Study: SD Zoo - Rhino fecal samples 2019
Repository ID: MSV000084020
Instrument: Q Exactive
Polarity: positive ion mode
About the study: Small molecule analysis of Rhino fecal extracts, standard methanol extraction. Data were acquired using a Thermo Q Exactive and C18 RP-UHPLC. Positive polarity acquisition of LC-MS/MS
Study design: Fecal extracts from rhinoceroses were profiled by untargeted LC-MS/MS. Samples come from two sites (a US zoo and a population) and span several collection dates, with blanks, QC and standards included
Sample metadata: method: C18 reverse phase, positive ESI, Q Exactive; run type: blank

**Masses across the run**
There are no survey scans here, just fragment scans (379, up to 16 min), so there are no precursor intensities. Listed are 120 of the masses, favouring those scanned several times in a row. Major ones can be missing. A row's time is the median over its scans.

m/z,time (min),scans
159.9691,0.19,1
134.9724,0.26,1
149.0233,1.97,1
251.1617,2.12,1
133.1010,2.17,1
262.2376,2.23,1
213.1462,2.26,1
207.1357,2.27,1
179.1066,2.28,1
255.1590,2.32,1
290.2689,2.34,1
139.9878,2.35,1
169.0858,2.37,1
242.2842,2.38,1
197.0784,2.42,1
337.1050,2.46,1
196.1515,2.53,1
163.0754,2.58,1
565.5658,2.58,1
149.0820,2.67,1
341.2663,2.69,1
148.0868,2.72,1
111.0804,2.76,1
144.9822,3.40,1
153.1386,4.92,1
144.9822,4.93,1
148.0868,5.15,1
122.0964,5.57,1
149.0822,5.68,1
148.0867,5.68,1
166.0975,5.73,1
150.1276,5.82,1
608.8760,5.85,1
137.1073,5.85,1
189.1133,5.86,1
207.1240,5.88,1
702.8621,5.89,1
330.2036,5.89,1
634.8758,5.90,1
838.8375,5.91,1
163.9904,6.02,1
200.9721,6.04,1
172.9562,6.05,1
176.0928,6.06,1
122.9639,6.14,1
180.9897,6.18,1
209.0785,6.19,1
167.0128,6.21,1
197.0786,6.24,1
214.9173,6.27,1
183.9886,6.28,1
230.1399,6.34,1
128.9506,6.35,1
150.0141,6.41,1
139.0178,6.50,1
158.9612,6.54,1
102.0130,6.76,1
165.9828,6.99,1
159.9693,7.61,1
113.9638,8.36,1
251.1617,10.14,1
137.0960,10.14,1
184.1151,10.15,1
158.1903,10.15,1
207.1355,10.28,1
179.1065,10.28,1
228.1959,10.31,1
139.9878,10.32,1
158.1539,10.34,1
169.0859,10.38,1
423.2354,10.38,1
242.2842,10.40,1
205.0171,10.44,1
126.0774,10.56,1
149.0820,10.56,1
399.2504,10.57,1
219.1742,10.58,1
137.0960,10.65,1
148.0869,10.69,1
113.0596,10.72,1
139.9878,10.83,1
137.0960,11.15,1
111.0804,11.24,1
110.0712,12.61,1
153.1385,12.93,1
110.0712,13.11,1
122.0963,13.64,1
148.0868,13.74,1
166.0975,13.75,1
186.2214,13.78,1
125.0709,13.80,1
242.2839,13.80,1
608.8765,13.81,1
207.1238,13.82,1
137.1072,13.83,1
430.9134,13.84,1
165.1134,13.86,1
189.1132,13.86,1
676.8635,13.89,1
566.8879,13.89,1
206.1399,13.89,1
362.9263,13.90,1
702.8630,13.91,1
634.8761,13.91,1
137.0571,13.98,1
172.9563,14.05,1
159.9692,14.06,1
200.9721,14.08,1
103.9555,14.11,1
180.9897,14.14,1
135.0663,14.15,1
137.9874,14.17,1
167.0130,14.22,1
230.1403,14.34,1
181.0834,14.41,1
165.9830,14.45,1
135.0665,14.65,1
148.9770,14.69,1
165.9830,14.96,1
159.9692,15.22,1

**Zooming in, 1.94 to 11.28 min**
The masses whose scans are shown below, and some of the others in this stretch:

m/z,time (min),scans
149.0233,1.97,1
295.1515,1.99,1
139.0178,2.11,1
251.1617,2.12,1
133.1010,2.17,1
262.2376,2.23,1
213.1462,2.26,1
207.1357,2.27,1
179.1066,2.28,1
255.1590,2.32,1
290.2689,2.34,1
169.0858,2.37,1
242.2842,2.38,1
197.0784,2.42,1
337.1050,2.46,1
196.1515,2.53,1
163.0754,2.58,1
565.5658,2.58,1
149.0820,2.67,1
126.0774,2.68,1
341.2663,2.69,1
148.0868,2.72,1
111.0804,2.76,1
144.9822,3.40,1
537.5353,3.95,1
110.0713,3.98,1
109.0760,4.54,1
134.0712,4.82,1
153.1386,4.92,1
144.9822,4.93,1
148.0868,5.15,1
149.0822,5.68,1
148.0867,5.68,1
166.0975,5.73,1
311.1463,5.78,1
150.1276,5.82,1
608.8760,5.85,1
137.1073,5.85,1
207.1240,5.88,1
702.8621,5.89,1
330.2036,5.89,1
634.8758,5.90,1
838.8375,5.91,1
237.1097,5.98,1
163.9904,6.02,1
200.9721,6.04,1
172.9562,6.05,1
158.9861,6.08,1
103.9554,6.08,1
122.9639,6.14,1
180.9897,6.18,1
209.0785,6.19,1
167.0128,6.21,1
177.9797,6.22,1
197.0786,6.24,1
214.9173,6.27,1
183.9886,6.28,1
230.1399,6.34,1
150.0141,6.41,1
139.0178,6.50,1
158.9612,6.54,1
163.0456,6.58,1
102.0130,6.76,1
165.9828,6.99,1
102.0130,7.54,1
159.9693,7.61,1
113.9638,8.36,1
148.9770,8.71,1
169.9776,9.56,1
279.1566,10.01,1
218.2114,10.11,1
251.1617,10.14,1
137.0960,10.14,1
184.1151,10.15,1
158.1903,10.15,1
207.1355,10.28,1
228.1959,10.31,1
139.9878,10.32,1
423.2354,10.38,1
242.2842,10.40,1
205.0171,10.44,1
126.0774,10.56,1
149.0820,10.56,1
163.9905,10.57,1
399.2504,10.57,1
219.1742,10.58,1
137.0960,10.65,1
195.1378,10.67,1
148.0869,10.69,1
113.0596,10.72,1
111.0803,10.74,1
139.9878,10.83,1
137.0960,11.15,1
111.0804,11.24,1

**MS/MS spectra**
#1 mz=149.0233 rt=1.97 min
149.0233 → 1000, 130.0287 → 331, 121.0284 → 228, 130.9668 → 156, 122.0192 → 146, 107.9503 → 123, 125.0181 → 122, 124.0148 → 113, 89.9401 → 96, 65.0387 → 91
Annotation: Losses from the precursor: CO to 121.0284. Best ion formula, uncertain: C8H5O3+. The call may need more than this one scan.

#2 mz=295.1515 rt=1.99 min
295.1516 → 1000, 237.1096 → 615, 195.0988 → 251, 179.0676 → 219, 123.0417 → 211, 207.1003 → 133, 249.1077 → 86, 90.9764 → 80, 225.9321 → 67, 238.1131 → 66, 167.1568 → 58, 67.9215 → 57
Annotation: C14H24NaO5+; most likely C14H24O5 as [M+Na]+. No structure assigned.
Chance of each structure for C14H24O5 [M+Na]+:
- CC(CC1COC(C)(C)O1)C1OC(C)(C)OC1C=O: 0.05
- CC=CC1OC(C)(C)OC1C(O)C1COC(C)(C)O1: 0.05
- something else: 0.90

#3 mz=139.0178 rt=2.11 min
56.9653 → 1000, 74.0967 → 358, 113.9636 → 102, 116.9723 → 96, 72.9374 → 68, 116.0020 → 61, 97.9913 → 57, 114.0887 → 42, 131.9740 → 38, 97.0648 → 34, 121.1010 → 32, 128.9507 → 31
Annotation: Likely inorganic or metal-containing ion.

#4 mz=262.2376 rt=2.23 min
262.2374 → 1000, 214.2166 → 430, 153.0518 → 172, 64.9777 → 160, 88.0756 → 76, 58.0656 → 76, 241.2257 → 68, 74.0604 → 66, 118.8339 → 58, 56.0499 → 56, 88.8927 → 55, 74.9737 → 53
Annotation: Best ion formula, uncertain: C14H32NO3+.

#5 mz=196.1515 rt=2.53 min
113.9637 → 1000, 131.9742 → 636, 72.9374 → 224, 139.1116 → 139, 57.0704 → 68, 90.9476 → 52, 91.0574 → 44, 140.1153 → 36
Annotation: Formula: undetermined. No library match.

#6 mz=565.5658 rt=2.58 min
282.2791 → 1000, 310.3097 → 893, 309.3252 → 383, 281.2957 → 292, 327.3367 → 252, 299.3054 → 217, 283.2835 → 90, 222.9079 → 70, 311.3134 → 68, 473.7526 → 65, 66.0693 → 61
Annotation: Likely N-[2-(hexadecanoylamino)ethyl]octadecanamide, CCCCCCCCCCCCCCCCCC(=O)NCCNC(=O)CCCCCCCCCCCCCCC or a close isomer (C36H72N2O2, [M+H]+). Class: Fatty Acyls.

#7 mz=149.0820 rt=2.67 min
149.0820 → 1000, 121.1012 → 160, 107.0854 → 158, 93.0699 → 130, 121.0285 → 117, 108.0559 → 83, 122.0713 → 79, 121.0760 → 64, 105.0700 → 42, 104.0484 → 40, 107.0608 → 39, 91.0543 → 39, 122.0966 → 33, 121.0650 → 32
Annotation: Losses from the precursor: HCN to 122.0713. Best ion formula, uncertain: C7H9N4+.

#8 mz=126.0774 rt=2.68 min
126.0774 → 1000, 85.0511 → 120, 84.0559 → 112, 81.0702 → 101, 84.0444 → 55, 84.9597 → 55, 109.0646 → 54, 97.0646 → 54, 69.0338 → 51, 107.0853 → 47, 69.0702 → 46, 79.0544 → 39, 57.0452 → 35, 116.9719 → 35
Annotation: Composition C4H8N5+; not identified further.

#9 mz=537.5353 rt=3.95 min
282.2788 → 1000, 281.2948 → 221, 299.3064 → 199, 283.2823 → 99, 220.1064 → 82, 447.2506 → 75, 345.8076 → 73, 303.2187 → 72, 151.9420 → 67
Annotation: [M+H]+ of C34H68N2O2; a weak lead is N-[2-(hexadecanoylamino)ethyl]hexadecanamide, CCCCCCCCCCCCCCCC(=O)NCCNC(=O)CCCCCCCCCCCCCCC or something close to it. Class: Fatty Acyls.

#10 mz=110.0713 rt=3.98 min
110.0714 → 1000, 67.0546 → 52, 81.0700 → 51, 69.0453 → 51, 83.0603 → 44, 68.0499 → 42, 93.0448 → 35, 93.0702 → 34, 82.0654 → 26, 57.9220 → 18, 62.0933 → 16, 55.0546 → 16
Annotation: Losses from the precursor: NH3 to 93.0448, HCN to 83.0603. Composition C5H8N3+; not identified further.

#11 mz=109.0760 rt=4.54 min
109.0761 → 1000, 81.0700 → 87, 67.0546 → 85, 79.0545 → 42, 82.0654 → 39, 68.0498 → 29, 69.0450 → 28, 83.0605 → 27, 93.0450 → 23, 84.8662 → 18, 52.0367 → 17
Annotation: Losses from the precursor: HCN to 82.0654. Composition C6H9N2+; not identified further.

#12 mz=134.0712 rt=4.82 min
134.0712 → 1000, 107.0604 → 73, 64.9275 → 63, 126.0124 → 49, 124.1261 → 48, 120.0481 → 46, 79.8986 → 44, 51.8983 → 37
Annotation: Losses from the precursor: HCN to 107.0604. Composition C7H8N3+; not identified further.

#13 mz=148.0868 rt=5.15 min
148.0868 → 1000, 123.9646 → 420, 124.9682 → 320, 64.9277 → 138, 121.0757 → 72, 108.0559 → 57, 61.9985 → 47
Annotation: Losses from the precursor: HCN to 121.0757. Best ion formula, uncertain: C8H10N3+. The call may need more than this one scan.

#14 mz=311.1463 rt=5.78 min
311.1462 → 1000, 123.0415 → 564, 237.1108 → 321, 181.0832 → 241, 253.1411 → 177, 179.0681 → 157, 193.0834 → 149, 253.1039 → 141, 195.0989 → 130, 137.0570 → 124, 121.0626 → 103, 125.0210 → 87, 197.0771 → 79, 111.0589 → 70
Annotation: C14H24NaO6+; most likely C14H24O6 as [M+Na]+. No structure assigned.

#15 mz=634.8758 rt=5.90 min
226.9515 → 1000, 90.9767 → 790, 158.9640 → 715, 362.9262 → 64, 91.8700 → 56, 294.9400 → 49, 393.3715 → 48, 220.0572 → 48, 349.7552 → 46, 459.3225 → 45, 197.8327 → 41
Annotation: Likely salt cluster ion.

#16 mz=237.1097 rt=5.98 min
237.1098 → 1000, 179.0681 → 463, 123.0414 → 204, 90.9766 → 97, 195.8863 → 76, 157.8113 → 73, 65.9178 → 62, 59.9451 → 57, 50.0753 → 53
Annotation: Best ion formula, uncertain: C11H18NaO4+.

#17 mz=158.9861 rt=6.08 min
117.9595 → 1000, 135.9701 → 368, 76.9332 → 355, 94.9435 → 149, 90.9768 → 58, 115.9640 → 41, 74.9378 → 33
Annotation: Likely inorganic or metal-containing ion.

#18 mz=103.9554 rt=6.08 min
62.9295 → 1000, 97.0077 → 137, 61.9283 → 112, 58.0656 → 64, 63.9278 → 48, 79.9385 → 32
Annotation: Likely inorganic or metal-containing ion.

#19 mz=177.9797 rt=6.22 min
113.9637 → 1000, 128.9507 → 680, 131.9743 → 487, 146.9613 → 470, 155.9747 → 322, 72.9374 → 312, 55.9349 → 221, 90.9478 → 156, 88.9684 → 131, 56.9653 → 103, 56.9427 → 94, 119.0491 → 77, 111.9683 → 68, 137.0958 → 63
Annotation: Likely inorganic or metal-containing ion.

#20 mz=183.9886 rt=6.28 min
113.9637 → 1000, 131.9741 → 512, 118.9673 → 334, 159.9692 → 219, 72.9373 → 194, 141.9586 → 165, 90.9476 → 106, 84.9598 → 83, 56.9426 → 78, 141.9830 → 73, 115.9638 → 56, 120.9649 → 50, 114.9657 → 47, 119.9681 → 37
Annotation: Likely inorganic or metal-containing ion.

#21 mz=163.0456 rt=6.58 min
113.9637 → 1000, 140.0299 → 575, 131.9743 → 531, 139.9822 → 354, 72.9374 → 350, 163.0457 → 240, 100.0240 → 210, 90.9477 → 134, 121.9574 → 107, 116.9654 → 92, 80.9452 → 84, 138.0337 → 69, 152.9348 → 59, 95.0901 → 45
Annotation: Likely inorganic or metal-containing ion.

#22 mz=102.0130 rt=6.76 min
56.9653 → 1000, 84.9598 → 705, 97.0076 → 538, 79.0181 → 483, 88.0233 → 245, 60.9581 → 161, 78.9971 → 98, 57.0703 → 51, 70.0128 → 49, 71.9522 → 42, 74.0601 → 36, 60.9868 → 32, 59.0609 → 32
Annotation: Likely inorganic or metal-containing ion.

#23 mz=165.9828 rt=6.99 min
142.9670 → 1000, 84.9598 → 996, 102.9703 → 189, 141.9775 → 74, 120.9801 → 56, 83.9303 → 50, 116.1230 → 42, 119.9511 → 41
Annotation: Likely inorganic or metal-containing ion.

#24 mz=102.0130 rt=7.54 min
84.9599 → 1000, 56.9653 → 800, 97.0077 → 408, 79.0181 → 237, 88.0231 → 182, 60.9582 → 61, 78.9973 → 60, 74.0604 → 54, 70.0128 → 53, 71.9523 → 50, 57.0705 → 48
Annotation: Likely inorganic or metal-containing ion.

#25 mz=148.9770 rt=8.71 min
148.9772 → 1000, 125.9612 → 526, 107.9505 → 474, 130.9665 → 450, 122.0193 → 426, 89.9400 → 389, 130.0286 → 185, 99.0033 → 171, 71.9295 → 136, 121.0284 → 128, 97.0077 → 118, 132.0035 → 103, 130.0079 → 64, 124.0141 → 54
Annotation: Likely inorganic or metal-containing ion.

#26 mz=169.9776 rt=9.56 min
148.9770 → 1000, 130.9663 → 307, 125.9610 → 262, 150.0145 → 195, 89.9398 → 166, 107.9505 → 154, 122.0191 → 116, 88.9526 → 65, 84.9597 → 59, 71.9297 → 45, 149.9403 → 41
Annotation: Likely inorganic or metal-containing ion.

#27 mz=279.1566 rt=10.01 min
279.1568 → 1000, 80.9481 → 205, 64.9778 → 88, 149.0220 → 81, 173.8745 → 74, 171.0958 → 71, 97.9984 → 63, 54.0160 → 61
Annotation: Best ion formula, uncertain: C14H24NaO4+. A better scan would help confirm this.

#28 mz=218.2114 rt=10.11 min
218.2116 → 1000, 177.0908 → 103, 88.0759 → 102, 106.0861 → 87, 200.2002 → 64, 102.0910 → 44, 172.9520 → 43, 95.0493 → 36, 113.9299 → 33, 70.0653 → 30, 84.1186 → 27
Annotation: Losses from the precursor: H2O to 200.2002. Composition C12H28NO2+; not identified further.

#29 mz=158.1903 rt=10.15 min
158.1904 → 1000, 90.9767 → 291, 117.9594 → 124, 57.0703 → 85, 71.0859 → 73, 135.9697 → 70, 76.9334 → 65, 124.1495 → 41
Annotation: Best ion formula, uncertain: C10H24N+.

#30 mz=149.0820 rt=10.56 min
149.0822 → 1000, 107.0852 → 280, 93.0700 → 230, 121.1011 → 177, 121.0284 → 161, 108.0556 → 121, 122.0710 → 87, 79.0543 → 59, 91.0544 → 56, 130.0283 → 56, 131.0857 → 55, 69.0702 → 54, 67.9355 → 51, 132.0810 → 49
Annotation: Losses from the precursor: HCN to 122.0710. Best ion formula, uncertain: C7H9N4+.

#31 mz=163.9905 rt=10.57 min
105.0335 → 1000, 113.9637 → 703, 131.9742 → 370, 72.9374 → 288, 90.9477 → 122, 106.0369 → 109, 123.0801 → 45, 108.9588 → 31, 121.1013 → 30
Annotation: Likely inorganic or metal-containing ion.

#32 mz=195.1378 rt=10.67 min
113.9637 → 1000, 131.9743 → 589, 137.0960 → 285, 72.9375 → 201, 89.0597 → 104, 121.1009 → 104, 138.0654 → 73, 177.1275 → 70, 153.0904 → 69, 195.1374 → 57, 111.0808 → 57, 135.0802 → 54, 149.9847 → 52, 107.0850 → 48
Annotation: Composition C12H19O2+; not identified further. Much of the strong signal is not assigned to this ion.

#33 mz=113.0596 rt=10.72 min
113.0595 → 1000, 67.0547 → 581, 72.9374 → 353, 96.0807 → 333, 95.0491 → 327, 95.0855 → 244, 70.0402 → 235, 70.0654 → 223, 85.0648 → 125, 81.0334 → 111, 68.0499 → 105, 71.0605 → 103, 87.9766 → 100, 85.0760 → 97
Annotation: Losses from the precursor: H2O to 95.0491, CO to 85.0648, CH4O to 81.0334, CH2O2 to 67.0547. Small ions: 95.0491 C6H7O+, 85.0648 C5H9O+, 81.0334 C5H5O+, 70.0402 C2H4N3+, 67.0547 C5H7+. Formula: undetermined. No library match.

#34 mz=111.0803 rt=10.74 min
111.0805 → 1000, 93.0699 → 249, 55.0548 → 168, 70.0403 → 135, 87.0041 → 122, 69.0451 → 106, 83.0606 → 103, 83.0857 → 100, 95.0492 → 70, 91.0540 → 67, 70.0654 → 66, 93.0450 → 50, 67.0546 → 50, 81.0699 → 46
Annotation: Losses from the precursor: H2O to 93.0699, CO to 83.0857, CH2O to 81.0699. Small ions: 93.0699 C7H9+, 83.0857 C6H11+, 83.0606 C4H7N2+, 69.0451 C3H5N2+, 55.0548 C4H7+. Formula: undetermined. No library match.

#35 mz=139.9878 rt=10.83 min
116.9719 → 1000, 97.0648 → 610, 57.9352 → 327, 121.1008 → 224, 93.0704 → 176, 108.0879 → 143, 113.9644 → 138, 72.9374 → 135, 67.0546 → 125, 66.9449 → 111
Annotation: Likely inorganic or metal-containing ion.

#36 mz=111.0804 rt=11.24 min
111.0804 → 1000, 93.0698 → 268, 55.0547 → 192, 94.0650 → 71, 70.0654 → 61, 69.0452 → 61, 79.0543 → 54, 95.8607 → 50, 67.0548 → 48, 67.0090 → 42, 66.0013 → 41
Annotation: Losses from the precursor: H2O to 93.0698, CH4O to 79.0543. Small ions: 93.0698 C7H9+, 79.0543 C6H7+, 70.0654 C4H8N+, 69.0452 C3H5N2+, 55.0547 C4H7+. Formula: undetermined. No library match.

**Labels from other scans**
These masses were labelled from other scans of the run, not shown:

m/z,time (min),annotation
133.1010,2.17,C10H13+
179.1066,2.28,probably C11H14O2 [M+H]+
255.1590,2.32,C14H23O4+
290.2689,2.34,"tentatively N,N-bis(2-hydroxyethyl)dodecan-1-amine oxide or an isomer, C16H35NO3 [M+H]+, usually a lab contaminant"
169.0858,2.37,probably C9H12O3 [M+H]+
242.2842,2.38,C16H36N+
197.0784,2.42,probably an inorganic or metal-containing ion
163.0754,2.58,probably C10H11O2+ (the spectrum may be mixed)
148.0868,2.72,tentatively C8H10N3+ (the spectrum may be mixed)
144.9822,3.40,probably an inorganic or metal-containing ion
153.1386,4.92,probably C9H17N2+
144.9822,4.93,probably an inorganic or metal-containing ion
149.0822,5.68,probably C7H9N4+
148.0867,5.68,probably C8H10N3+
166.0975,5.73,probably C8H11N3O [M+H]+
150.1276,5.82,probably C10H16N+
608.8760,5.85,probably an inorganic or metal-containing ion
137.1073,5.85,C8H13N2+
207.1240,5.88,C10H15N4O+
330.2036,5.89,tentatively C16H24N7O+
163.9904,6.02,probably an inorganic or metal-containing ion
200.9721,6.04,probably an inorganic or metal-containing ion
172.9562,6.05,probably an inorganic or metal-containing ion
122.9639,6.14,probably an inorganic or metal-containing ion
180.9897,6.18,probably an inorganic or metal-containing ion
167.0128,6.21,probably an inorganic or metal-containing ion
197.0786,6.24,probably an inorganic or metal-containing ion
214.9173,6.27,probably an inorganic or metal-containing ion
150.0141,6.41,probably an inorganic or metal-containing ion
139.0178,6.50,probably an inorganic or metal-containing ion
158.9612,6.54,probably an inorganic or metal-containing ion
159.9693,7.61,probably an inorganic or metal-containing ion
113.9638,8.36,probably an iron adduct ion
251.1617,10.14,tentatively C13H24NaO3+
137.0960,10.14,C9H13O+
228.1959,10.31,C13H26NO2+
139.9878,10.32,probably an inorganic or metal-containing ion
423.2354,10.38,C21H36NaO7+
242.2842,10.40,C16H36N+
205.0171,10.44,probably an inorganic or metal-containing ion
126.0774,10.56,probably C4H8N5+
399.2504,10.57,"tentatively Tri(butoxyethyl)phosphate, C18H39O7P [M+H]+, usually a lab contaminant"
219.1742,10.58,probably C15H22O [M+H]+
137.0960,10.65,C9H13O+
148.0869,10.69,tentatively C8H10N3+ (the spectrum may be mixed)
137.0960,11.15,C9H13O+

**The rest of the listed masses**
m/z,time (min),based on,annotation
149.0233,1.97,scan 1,tentatively C8H5O3+
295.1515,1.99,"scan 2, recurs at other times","probably C14H24O5 [M+Na]+ (perhaps background, or a peak's tail)"
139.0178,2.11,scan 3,probably an inorganic or metal-containing ion
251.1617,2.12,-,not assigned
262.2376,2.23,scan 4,tentatively C14H32NO3+
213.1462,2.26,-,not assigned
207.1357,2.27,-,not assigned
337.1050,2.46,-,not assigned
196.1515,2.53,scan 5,not assigned
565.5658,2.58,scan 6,"likely N-[2-(hexadecanoylamino)ethyl]octadecanamide or an isomer, C36H72N2O2 [M+H]+, usually a lab contaminant"
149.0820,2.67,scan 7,tentatively C7H9N4+
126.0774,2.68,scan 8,probably C4H8N5+
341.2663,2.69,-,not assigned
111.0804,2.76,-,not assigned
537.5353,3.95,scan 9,"tentatively N-[2-(hexadecanoylamino)ethyl]hexadecanamide or an isomer, C34H68N2O2 [M+H]+, usually a lab contaminant"
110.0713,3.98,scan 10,probably C5H8N3+
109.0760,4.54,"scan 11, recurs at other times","C6H9N2+ (perhaps background, or a peak's tail)"
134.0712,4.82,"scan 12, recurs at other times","probably C7H8N3+ (perhaps background, or a peak's tail)"
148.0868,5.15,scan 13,tentatively C8H10N3+
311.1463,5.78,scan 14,probably C14H24O6 [M+Na]+
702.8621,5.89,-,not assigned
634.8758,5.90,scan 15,probably a salt cluster ion
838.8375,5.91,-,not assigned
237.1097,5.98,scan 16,tentatively C11H18NaO4+
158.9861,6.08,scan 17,probably an inorganic or metal-containing ion
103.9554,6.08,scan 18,probably an inorganic or metal-containing ion
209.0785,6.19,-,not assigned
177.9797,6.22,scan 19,probably an inorganic or metal-containing ion
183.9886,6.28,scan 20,probably an inorganic or metal-containing ion
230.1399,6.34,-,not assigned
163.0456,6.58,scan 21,probably an inorganic or metal-containing ion
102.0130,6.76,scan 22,probably an inorganic or metal-containing ion
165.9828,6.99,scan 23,probably an inorganic or metal-containing ion
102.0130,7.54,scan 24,probably an inorganic or metal-containing ion
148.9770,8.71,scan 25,probably an inorganic or metal-containing ion
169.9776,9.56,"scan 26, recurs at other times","probably an inorganic or metal-containing ion (perhaps background, or a peak's tail)"
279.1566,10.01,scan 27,tentatively C14H24NaO4+
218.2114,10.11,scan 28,C12H28NO2+
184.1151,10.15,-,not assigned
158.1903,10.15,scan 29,tentatively C10H24N+
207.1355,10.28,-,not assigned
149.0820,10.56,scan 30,tentatively C7H9N4+
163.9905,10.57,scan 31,probably an inorganic or metal-containing ion
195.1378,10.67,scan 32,probably C12H19O2+ (the spectrum may be mixed)
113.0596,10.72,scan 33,not assigned
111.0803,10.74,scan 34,not assigned
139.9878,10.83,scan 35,probably an inorganic or metal-containing ion
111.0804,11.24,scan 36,not assigned